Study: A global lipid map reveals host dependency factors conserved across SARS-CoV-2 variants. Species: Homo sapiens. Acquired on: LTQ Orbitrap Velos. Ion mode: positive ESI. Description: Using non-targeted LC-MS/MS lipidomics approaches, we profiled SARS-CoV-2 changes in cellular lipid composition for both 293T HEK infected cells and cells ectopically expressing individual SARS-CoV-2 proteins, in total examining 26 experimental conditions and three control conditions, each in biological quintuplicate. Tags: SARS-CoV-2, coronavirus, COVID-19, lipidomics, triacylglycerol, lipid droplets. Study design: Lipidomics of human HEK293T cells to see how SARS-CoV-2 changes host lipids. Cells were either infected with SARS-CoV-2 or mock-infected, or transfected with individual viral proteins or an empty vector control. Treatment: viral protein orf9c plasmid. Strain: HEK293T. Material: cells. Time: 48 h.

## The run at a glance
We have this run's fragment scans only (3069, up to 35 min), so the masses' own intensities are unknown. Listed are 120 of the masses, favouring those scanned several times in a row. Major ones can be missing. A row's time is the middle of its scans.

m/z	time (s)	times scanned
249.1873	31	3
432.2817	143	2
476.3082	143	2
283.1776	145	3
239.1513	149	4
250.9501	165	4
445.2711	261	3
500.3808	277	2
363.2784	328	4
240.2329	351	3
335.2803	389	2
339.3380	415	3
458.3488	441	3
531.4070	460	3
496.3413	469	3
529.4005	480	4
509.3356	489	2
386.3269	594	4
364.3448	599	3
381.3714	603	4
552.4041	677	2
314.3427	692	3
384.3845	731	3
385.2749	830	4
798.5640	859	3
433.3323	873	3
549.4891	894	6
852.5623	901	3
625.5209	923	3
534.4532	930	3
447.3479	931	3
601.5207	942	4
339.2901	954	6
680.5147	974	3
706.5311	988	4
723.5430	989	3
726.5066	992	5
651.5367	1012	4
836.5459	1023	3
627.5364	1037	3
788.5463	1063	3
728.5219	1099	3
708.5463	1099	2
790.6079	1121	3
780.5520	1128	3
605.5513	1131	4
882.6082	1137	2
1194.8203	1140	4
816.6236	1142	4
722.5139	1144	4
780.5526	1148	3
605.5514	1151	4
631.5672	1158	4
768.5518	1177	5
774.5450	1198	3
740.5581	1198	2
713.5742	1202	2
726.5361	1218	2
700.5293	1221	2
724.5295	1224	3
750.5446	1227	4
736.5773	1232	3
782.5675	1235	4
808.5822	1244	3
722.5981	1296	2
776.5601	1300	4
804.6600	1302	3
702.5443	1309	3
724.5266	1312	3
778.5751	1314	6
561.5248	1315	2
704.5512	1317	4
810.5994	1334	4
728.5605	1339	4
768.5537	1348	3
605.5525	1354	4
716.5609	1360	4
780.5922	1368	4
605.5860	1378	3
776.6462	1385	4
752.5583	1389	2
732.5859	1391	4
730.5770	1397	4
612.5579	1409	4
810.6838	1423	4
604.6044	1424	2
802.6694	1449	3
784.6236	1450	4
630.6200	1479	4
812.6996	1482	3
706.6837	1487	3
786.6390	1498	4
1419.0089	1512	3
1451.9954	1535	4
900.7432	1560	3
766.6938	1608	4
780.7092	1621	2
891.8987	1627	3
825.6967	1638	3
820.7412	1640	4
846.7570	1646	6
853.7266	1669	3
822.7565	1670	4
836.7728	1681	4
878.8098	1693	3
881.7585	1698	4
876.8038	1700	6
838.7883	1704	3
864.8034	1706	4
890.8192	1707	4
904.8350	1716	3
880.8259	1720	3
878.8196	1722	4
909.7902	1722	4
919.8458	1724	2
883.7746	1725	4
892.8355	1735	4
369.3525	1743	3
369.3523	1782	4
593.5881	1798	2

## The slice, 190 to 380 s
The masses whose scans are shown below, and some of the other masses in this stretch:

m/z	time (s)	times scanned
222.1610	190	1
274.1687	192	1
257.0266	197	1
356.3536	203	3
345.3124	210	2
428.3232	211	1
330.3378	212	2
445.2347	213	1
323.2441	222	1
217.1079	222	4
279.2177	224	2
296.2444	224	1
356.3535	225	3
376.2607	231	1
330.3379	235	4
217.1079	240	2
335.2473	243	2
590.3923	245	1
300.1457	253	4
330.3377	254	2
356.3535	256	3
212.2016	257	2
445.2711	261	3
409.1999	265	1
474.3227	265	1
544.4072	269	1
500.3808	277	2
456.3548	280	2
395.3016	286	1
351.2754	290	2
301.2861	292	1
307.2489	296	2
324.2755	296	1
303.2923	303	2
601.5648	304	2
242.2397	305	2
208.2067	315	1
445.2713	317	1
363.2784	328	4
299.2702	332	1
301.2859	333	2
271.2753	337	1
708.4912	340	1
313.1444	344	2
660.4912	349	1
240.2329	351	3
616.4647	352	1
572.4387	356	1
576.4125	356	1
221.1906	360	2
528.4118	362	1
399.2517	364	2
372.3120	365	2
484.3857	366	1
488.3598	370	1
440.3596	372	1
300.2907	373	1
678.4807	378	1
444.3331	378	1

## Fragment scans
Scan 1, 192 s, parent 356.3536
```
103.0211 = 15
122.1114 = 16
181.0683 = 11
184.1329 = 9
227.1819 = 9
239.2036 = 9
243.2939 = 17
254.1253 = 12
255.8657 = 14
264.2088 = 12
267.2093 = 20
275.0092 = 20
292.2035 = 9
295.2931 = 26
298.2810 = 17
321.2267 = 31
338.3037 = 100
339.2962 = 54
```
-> Best ion formula, uncertain: C22H46NO2+. Some main peaks are unassigned, so the spectrum may be mixed.

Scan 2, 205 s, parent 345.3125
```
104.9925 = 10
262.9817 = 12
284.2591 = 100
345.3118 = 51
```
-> Best ion formula, uncertain: C19H41N2O3+.
Fragment ions: 284.2591: C17H34NO2+ (loss of C2H7NO); 345.3118: C19H41N2O3+ precursor
Ranked candidates for C19H40N2O3 [M+H]+: C[N+](C)([O-])CCCNC(=O)CCCCCCCCCCCCCO (in silico) 13%; none of these 87%

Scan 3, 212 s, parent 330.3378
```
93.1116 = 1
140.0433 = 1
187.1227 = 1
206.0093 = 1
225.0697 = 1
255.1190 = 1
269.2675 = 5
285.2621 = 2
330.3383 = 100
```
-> Best ion formula, uncertain: C20H44NO2+.

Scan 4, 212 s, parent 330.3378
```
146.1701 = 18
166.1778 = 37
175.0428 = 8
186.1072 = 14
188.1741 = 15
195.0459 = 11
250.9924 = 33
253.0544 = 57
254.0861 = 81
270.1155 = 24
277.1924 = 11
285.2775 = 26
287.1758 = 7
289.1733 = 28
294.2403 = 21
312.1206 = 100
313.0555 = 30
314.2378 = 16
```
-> Best ion formula, uncertain: C20H44NO2+. A better scan would help confirm this. Some main peaks are unassigned, so the spectrum may be mixed.

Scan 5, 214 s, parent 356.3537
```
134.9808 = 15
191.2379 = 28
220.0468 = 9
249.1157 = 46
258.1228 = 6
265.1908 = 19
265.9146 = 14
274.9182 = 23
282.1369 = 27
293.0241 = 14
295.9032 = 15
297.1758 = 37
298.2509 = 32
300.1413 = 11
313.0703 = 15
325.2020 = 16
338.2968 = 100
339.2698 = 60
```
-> Best ion formula, uncertain: C22H46NO2+. A better scan would help confirm this. Some main peaks are unassigned, so the spectrum may be mixed.

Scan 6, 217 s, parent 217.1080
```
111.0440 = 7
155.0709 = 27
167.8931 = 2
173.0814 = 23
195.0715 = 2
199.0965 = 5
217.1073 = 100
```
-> Formula C10H16O5 ([M+H]+), rings plus double bonds: 3. No structure assigned.
Fragment ions: 111.0440: C6H7O2+; 155.0709: C8H11O3+ (loss of C2H6O2); 173.0814: C8H13O4+ (loss of C2H4O); 199.0965: C10H15O4+ (loss of H2O); 217.1073: C10H17O5+ precursor

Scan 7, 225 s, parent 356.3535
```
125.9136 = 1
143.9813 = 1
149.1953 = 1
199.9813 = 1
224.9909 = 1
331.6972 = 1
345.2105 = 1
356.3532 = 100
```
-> Best ion formula, uncertain: C22H46NO2+.

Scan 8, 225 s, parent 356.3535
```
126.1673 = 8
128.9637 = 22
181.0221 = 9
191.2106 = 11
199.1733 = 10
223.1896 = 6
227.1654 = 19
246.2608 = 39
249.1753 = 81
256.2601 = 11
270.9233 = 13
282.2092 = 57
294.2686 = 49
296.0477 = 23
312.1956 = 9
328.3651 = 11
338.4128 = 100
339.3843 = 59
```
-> Best ion formula, uncertain: C22H46NO2+. Some main peaks are unassigned, so the spectrum may be mixed.

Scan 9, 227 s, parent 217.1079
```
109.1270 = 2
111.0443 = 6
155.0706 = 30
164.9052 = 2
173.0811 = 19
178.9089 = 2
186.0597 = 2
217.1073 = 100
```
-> Formula candidates: C10H17O5+, score 0.65. Top candidate: [M+H]+ of C10H16O5. If C10H17O5+: fragment formulas: 173.0811 C8H13O4+, 155.0706 C8H11O3+, 111.0443 C6H7O2+. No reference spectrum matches.

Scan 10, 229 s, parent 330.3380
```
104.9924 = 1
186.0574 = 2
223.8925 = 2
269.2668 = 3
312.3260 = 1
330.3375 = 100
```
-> Composition C20H44NO2+; not identified further. A better scan would help confirm this.

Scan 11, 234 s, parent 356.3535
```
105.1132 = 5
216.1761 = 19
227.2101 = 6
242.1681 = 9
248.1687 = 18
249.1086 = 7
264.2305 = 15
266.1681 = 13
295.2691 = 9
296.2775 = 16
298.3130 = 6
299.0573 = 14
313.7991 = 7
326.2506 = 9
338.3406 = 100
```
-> Best ion formula, uncertain: C22H46NO2+.

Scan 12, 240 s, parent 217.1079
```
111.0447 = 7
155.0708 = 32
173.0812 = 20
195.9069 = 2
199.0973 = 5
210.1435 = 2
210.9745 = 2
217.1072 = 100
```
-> Best formula C10H16O5 as [M+H]+; not identified further.
Fragment ions: 111.0447: C6H7O2+; 155.0708: C8H11O3+ (loss of C2H6O2); 173.0812: C8H13O4+ (loss of C2H4O); 199.0973: C10H15O4+ (loss of H2O); 217.1072: C10H17O5+ precursor

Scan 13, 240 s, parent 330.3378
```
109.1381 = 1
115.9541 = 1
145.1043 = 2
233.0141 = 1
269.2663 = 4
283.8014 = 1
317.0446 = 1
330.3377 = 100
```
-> Best ion formula, uncertain: C20H44NO2+.

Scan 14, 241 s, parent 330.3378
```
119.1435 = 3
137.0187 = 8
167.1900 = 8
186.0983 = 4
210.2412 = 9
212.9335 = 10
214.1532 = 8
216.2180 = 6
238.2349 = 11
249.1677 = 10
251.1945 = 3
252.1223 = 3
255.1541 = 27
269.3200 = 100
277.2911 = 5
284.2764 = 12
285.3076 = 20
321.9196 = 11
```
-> Composition C20H44NO2+; not identified further. Some main peaks are unassigned, so the spectrum may be mixed.

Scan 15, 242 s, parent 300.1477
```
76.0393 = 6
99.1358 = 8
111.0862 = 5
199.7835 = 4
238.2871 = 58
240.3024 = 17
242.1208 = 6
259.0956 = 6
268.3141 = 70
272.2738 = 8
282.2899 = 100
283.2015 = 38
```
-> Best ion formula, uncertain: C14H23ClN3O2+. Some main peaks are unassigned, so the spectrum may be mixed.

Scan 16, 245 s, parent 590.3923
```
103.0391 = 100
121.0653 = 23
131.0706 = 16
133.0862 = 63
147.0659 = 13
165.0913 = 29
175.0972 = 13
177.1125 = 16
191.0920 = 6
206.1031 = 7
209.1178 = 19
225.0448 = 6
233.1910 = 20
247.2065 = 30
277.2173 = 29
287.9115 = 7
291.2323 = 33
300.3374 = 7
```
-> Ion C30H56NO10+, likely [M+NH4]+ of C30H52O10; structure open. Likely class: Benzene and substituted derivatives.
Fragment ions: 103.0391: C4H7O3+; 121.0653: C8H9O+; 131.0706: C6H11O3+; 133.0862: C6H13O3+; 147.0659: C6H11O4+; 165.0913: C10H13O2+; 175.0972: C8H15O4+; 177.1125: C8H17O4+; 191.0920: C8H15O5+; 206.1031: C8H16NO5+; 209.1178: C12H17O3+; 233.1910: C16H25O+; 247.2065: C17H27O+; 277.2173: C18H29O2+; 291.2323: C19H31O2+
Ranked candidates for C30H52O10 [M+NH4]+: CC(C)(C)CC(C)(C)c1ccc(OCCOCCOCCOCCOCCOCCOCCOCC(=O)O)cc1 (in silico) 20%; CCCCCCCCc1ccc(OCCOCCOCCOCCOCCOCCOCCOCC(=O)O)cc1 8%; none of these 72%

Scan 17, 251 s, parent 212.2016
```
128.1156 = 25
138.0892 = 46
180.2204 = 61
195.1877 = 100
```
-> Best ion formula, uncertain: C13H26NO+. Some main peaks are unassigned, so the spectrum may be mixed.

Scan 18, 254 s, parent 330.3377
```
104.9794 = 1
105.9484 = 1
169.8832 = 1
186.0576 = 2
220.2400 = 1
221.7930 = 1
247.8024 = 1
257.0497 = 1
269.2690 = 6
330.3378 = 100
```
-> Best ion formula, uncertain: C20H44NO2+.

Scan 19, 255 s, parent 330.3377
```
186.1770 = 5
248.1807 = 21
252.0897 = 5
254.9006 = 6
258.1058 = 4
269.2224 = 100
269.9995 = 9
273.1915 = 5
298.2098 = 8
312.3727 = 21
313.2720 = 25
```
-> Best ion formula, uncertain: C20H44NO2+. Some main peaks are unassigned, so the spectrum may be mixed.

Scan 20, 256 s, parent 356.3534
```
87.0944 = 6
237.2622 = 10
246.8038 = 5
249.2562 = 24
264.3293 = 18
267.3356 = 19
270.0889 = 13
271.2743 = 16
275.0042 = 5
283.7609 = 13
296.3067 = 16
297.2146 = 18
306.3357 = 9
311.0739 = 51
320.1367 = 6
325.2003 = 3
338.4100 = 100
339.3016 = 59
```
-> Best ion formula, uncertain: C22H46NO2+. Some main peaks are unassigned, so the spectrum may be mixed.

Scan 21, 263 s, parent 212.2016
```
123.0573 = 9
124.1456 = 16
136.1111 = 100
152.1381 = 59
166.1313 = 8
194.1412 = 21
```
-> Best ion formula, uncertain: C13H26NO+. A better scan would help confirm this. Some main peaks are unassigned, so the spectrum may be mixed.

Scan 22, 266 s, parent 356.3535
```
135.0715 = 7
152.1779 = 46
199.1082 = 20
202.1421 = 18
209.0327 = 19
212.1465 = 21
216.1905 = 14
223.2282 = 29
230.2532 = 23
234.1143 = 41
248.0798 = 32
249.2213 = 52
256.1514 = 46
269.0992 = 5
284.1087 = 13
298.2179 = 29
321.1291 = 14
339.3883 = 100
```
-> Best ion formula, uncertain: C22H46NO2+. Some main peaks are unassigned, so the spectrum may be mixed.

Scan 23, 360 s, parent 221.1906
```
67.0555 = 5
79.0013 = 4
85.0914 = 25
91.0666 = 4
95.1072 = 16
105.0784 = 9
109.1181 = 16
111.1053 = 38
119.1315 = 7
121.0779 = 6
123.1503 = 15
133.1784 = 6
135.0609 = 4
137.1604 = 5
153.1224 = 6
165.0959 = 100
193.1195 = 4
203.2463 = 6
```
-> Composition C15H25O+; not identified further. A better scan would help confirm this. Some main peaks are unassigned, so the spectrum may be mixed.

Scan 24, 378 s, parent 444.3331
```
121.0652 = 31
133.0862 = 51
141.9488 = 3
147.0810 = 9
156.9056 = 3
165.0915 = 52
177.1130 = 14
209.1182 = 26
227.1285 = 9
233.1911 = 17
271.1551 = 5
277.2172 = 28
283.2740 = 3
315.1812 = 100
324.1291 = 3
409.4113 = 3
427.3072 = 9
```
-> Composition C24H46NO6+; not identified further. Likely class: Benzene and substituted derivatives.
Fragment ions: 121.0652: C8H9O+; 147.0810: C10H11O+; 165.0915: C10H13O2+; 209.1182: C12H17O3+; 227.1285: C12H19O4+; 233.1911: C16H25O+; 271.1551: C14H23O5+; 315.1812: C16H27O6+; 427.3072: C24H43O6+ (loss of NH3)

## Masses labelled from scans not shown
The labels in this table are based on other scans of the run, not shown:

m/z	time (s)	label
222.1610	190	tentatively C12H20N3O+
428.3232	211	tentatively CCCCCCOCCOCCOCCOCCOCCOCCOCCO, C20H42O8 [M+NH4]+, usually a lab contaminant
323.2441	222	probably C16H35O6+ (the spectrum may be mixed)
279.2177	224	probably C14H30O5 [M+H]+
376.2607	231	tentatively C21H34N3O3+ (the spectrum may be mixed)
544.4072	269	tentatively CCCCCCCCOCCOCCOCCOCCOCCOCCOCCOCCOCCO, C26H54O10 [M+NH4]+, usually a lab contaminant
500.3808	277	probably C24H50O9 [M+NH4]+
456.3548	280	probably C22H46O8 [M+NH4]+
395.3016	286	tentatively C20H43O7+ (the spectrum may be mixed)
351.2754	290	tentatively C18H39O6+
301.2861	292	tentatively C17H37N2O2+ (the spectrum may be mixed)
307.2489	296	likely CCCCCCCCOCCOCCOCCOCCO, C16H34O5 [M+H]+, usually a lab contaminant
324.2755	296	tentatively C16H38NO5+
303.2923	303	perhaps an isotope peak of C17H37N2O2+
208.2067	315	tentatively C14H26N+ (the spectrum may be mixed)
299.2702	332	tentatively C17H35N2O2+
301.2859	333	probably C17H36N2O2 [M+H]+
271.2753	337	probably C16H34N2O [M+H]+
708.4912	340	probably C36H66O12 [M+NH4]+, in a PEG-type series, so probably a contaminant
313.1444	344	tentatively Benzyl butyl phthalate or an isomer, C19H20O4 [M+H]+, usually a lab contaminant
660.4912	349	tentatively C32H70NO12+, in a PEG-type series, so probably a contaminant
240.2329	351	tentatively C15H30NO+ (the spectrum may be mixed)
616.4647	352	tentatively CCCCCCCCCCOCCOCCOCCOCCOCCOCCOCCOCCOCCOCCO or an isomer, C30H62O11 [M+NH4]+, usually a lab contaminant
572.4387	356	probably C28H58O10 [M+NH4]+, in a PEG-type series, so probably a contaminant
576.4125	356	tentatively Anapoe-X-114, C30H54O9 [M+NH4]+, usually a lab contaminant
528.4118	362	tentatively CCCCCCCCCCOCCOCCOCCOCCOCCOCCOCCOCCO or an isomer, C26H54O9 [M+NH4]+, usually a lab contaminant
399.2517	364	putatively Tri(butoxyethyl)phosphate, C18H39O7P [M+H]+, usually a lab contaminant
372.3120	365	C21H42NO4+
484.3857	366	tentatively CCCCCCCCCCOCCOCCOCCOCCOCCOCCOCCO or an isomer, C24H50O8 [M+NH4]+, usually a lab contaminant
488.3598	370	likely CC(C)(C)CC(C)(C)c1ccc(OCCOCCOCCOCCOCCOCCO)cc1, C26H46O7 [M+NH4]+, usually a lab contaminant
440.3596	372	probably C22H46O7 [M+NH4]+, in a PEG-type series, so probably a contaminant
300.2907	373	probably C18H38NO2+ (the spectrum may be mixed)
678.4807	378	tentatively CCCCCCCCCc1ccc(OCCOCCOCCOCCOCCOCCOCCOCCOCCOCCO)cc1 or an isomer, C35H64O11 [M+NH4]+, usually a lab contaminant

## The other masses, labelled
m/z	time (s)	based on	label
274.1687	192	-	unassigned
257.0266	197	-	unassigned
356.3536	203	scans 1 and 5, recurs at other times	tentatively C22H46NO2+ (the spectrum may be mixed) (perhaps background, or a peak's tail)
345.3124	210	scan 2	tentatively C19H41N2O3+
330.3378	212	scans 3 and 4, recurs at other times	tentatively C20H44NO2+ (perhaps background, or a peak's tail)
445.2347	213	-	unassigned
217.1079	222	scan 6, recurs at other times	probably C10H16O5 [M+H]+ (perhaps background, or a peak's tail)
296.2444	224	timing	probably [M+NH4]+ of the molecule that gives 279.2177 (C14H30O5)
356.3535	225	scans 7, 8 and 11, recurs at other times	tentatively C22H46NO2+ (perhaps background, or a peak's tail)
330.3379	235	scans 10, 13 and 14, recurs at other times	probably C20H44NO2+ (perhaps background, or a peak's tail)
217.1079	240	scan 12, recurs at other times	probably C10H16O5 [M+H]+ (perhaps background, or a peak's tail)
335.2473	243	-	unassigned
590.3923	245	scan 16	probably C30H52O10 [M+NH4]+
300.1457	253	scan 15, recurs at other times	tentatively C14H23ClN3O2+ (the spectrum may be mixed) (perhaps background, or a peak's tail)
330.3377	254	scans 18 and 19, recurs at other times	tentatively C20H44NO2+ (perhaps background, or a peak's tail)
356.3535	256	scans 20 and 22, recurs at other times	tentatively C22H46NO2+ (the spectrum may be mixed) (perhaps background, or a peak's tail)
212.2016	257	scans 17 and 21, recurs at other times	tentatively C13H26NO+ (the spectrum may be mixed) (perhaps background, or a peak's tail)
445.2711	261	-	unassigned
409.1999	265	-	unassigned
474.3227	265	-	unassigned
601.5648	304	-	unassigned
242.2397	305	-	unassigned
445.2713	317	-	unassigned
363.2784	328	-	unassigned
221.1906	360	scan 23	probably C15H25O+ (the spectrum may be mixed)
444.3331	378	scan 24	C24H46NO6+, in a PEG-type series, so probably a contaminant

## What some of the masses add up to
- At 224 s, 2 masses probably come from one molecule, C14H30O5: 279.2177 [M+H]+ and 296.2444 [M+NH4]+.